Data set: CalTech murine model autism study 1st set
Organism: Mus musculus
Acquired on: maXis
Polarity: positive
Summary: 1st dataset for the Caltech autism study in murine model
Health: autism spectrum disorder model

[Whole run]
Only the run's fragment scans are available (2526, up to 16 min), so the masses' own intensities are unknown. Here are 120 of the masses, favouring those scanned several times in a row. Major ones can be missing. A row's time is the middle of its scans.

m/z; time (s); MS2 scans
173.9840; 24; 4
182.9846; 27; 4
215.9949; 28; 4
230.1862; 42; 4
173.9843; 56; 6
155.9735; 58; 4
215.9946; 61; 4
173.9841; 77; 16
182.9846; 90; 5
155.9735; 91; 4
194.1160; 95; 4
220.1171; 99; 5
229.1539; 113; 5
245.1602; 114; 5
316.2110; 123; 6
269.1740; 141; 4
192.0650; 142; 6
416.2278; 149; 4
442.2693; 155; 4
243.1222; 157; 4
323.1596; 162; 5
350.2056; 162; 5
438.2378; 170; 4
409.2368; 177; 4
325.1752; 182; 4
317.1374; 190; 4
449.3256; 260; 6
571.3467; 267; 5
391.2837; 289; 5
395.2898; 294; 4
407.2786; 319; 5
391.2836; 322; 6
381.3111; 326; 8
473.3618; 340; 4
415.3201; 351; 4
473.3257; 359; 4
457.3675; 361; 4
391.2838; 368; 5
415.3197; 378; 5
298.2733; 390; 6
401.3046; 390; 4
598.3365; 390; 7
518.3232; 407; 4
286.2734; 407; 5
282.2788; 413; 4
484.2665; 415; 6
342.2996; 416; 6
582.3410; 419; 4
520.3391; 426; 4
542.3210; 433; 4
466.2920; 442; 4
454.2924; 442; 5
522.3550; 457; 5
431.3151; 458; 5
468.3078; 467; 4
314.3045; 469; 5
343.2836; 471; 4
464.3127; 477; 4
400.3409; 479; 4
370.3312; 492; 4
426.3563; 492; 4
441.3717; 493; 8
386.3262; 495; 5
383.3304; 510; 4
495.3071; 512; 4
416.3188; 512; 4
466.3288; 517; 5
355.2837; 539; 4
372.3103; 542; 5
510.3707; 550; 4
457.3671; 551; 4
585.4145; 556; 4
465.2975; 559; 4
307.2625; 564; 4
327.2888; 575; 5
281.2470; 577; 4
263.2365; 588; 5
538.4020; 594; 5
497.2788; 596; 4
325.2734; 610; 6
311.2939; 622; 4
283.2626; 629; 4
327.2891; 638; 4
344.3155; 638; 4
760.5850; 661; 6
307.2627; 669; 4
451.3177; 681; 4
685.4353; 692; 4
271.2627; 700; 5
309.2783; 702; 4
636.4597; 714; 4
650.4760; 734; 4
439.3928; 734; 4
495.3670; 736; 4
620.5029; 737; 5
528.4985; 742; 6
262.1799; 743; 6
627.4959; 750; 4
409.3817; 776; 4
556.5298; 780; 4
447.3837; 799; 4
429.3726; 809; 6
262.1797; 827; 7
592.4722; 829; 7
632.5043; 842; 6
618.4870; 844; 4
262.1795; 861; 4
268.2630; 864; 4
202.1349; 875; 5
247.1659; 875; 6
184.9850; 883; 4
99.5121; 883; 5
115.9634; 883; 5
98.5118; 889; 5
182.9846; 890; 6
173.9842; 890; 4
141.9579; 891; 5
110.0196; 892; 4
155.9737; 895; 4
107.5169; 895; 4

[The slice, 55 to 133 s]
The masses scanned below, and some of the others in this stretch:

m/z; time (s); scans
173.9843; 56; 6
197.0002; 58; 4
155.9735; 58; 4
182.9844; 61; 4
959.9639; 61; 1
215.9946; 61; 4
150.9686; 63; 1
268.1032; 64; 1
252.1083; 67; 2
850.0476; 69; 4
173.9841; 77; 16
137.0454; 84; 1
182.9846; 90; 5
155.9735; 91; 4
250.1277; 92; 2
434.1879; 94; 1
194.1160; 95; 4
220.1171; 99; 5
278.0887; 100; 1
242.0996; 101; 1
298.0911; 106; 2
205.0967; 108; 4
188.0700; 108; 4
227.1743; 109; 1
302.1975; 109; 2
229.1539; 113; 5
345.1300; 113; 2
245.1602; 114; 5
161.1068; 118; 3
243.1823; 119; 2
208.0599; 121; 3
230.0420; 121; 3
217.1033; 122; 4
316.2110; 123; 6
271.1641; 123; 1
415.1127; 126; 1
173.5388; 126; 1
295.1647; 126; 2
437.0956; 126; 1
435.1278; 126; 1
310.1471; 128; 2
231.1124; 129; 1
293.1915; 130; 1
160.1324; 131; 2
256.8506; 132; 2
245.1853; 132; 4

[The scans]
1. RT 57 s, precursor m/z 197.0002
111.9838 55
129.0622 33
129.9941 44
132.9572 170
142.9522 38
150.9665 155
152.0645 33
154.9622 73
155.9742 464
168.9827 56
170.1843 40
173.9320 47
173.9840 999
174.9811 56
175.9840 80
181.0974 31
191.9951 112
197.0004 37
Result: Likely inorganic or metal-containing ion.

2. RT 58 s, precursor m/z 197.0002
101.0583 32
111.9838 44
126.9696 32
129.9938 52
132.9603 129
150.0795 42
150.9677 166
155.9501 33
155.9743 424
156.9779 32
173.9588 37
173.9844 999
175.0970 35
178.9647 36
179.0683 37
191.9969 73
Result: Likely inorganic or metal-containing ion.

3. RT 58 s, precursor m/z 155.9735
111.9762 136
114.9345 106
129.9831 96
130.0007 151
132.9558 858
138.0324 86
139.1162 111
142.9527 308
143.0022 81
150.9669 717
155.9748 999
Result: Likely inorganic or metal-containing ion. This scan alone may not settle the call.

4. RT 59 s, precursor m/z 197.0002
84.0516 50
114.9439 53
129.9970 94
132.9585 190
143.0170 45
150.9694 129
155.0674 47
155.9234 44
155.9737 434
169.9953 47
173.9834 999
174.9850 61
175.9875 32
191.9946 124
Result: Likely inorganic or metal-containing ion.

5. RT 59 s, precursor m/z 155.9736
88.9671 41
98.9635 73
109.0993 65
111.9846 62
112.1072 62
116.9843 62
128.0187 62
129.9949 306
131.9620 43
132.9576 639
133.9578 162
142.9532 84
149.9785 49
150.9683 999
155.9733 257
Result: Likely inorganic or metal-containing ion.

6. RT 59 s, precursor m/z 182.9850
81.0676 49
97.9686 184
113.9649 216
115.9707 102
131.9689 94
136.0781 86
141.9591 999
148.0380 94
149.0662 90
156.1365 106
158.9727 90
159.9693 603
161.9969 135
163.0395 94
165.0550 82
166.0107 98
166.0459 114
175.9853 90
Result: Likely inorganic or metal-containing ion.

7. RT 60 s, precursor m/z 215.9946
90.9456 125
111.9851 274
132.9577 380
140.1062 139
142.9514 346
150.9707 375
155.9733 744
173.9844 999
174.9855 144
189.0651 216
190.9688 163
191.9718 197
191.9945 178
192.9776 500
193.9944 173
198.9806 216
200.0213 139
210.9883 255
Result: Likely inorganic or metal-containing ion.

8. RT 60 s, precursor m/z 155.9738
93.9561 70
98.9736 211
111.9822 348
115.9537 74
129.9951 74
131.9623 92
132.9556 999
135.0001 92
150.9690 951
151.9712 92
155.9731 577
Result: Likely inorganic or metal-containing ion.

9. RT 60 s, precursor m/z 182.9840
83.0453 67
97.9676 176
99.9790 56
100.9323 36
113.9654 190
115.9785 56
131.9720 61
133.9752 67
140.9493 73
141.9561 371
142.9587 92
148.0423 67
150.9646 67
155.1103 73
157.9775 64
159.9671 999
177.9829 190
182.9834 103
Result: Likely inorganic or metal-containing ion.

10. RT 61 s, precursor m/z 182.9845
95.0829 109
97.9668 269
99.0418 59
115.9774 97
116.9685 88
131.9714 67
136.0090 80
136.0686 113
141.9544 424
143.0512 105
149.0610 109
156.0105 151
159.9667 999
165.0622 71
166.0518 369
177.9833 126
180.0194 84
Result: Likely inorganic or metal-containing ion. This scan alone may not settle the call.

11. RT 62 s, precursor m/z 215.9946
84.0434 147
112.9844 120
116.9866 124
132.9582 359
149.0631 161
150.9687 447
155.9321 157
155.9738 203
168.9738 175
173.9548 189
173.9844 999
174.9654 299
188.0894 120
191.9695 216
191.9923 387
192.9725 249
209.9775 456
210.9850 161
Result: Likely inorganic or metal-containing ion.

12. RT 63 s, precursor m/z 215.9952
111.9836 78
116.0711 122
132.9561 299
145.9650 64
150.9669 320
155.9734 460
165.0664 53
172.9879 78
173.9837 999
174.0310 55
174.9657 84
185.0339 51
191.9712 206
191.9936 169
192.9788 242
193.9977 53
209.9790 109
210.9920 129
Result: Likely inorganic or metal-containing ion.

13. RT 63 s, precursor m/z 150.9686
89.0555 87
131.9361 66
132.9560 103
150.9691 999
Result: Ion formula probably C3H3O5S+. This scan alone may not settle the call.

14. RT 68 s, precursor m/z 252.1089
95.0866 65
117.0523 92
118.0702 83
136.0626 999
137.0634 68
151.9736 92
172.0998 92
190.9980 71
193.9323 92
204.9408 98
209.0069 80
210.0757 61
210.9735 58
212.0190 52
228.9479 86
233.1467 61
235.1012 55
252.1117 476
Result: Likely formula C10H13N5O3 ([M+H]+, ion C10H14N5O3+).
Peak formulas, by exact mass:
- 136.0626 C7H8N2O+•
Ranked candidates for C10H13N5O3 [M+H]+:
- cordycepin, Nc1ncnc2c1ncn2C1OC(CO)CC1O: 0.19
- Oxetanocin A, Nc1ncnc2c1ncn2C1OC(CO)C1CO: 0.07
- Nc1ncnc2c1ncn2C1OCC(CO)C1O: 0.05
- Deoxyadenosine, Nc1ncnc2c1ncn2C1CC(O)C(CO)O1: 0.04
- something else: 0.65

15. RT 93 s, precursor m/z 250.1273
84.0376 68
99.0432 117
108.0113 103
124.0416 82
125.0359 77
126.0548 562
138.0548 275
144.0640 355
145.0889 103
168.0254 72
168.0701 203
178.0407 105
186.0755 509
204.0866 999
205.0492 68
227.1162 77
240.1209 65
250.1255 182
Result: Ranked ion formulas (unconfirmed): C10H20NO6+ 0.34.

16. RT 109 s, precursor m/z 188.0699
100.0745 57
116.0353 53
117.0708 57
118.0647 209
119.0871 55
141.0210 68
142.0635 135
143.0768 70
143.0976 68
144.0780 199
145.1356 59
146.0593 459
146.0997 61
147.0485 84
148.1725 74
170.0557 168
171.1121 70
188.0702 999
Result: The ion is C11H10NO2+.

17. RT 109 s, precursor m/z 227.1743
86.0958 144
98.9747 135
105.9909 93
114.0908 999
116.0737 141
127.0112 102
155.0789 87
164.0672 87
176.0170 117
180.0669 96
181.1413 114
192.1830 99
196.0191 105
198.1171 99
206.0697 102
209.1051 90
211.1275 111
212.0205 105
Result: Ion formula probably C12H23N2O2+. This spectrum alone may not be enough to confirm it.
Peak formulas, by exact mass:
- 86.0958 C5H12N+ (loss of C7H11NO2)
- 114.0908 C6H12NO+ (loss of C6H11NO)

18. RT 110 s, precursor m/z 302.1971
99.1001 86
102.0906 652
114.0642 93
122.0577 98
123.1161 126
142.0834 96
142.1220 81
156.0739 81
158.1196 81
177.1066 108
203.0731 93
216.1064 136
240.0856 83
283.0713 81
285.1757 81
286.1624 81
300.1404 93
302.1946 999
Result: Fragments with one fitting formula: 123.1161 C9H15+.

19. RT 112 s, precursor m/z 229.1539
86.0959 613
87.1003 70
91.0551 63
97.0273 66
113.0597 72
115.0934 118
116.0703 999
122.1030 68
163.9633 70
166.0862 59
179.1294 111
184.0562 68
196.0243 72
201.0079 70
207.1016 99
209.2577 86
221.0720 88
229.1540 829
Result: Likely formula C11H20N2O3 ([M+H]+, ion C11H21N2O3+). Likely class: Carboxylic acids and derivatives.
Peak formulas, by exact mass:
- 86.0959 C5H12N+ (loss of C6H9NO3)
- 97.0273 C5H5O2+ (loss of C6H16N2O)
- 113.0597 C6H9O2+ (loss of C5H12N2O)
- 116.0703 C5H10NO2+ (loss of C6H11NO)
- 166.0862 C9H12NO2+
- 229.1540 C11H21N2O3+ (precursor)
Ranked candidates for C11H20N2O3 [M+H]+:
- H-Ile-Pro-OH, CCC(C)C(N)C(=O)N1CCCC1C(=O)O: 0.22
- Leucylproline, CC(C)CC(N)C(=O)N1CCCC1C(=O)O: 0.09
- something else: 0.69

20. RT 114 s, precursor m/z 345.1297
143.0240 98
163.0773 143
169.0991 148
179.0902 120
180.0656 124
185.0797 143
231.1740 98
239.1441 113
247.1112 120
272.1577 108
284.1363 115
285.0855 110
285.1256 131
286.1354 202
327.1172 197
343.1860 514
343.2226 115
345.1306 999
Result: Unknown.

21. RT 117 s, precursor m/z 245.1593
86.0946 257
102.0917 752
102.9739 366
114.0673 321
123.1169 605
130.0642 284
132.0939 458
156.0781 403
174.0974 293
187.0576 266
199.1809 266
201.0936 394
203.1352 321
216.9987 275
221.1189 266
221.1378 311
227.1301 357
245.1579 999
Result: Fragments with one fitting formula: 102.0917 C5H12NO+.

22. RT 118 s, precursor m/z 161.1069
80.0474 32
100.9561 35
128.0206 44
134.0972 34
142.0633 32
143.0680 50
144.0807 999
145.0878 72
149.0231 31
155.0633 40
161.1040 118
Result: [M+H]+ of C10H12N2; best candidate, uncertain: Tryptamine, NCCc1c[nH]c2ccccc12. This scan alone may not settle the call.
Peak formulas, by exact mass:
- 144.0807 C10H10N+ (loss of NH3)
Ranked candidates for C10H12N2 [M+H]+:
- Tryptamine, NCCc1c[nH]c2ccccc12: 0.64
- something else: 0.36

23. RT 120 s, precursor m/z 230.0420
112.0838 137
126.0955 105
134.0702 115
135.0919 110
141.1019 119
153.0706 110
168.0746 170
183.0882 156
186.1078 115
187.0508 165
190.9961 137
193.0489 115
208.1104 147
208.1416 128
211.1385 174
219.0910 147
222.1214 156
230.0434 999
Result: The ion is C10H9NNaO4+. Another ion of the same compound would help confirm this. Much of the strong signal is not assigned to this ion.

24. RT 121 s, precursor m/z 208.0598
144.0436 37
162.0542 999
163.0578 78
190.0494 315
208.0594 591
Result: Likely formula C10H9NO4 ([M+H]+, ion C10H10NO4+).
Peak formulas, by exact mass:
- 162.0542 C9H8NO2+ (loss of CH2O2)
- 190.0494 C10H8NO3+ (loss of H2O)
- 208.0594 C10H10NO4+ (precursor)
Ranked candidates for C10H9NO4 [M+H]+:
- 2-(6-hydroxy-2-oxo-1,3-dihydroindol-3-yl)acetic acid, O=C(O)CC1C(=O)Nc2cc(O)ccc21: 0.08
- 2-(7-hydroxy-2-oxo-1,3-dihydroindol-3-yl)acetic acid, O=C(O)CC1C(=O)Nc2c(O)cccc21: 0.07
- 2-(5-hydroxy-2-oxo-1,3-dihydroindol-3-yl)acetic acid, O=C(O)CC1C(=O)Nc2ccc(O)cc21 (in silico): 0.05
- something else: 0.80

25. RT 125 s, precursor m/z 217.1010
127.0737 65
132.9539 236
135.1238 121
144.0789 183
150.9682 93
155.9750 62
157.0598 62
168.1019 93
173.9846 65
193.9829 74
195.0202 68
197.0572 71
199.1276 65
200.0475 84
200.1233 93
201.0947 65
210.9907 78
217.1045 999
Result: No annotation.

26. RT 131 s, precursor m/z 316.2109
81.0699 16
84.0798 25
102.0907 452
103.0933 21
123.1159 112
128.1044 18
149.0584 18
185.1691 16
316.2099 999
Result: Likely formula C16H29NO5 ([M+H]+, ion C16H30NO5+).
Peak formulas, by exact mass:
- 84.0798 C5H10N+
- 102.0907 C5H12NO+
- 123.1159 C9H15+ (loss of C7H15NO5)
- 316.2099 C16H30NO5+ (precursor)
Ranked candidates for C16H29NO5 [M+H]+:
- COC(=O)CCC(=O)OCCN1C(C)(C)CC(O)CC1(C)C: 0.11
- CC1(C)CC(OC(=O)CCCC(=O)O)CC(C)(C)N1CCO (in silico): 0.03
- COC(=O)CCC(=O)OC1CC(C)(C)N(CCO)C(C)(C)C1 (in silico): 0.03
- something else: 0.83

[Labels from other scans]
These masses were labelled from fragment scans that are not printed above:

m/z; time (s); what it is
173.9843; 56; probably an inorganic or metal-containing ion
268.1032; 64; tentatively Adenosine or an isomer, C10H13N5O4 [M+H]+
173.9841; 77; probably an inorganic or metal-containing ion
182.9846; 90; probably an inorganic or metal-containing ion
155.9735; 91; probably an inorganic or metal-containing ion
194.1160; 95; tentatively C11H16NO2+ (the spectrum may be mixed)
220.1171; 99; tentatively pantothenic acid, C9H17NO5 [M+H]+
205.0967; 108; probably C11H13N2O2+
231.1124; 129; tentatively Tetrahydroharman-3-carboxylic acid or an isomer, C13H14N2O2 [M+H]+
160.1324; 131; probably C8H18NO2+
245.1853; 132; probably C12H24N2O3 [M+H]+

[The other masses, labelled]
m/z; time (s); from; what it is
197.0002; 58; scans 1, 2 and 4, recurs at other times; probably an inorganic or metal-containing ion (perhaps background, or a peak's tail)
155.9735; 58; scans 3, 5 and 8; probably an inorganic or metal-containing ion
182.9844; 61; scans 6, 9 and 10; probably an inorganic or metal-containing ion
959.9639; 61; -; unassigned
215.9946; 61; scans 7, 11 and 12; probably an inorganic or metal-containing ion
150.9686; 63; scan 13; tentatively C3H3O5S+
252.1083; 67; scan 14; probably C10H13N5O3 [M+H]+
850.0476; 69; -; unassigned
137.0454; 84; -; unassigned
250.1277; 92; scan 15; unassigned
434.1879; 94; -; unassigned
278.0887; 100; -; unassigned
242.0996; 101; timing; probably [M+Na]+ of the molecule that gives 220.1171 (tentatively pantothenic acid)
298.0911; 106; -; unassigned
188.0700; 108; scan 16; probably C11H10NO2+
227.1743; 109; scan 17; tentatively C12H23N2O2+
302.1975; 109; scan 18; unassigned
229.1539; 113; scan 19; probably C11H20N2O3 [M+H]+
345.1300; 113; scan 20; unassigned
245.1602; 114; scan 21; unassigned
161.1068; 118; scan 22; tentatively Tryptamine, C10H12N2 [M+H]+
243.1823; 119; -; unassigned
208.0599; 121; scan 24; probably C10H9NO4 [M+H]+
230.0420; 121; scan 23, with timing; probably [M+Na]+ of the molecule that gives 208.0599 (C10H9NO4)
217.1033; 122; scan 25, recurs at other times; unassigned (perhaps background, or a peak's tail)
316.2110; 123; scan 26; probably C16H29NO5 [M+H]+
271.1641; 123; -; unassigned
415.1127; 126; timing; probably [2M+H]+ of the molecule that gives 208.0599 (C10H9NO4)
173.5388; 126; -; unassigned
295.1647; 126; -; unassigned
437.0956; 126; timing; probably [2M+Na]+ of the molecule that gives 208.0599 (C10H9NO4)
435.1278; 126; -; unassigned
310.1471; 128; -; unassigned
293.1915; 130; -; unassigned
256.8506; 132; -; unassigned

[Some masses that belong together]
- At 99 s, 2 masses probably come from one molecule, tentatively pantothenic acid (C9H17NO5): 220.1171 [M+H]+ and 242.0996 [M+Na]+.
- At 121 s, 4 masses probably come from one molecule, C10H9NO4: 208.0599 [M+H]+, 230.0420 [M+Na]+, 415.1127 [2M+H]+ and 437.0956 [2M+Na]+.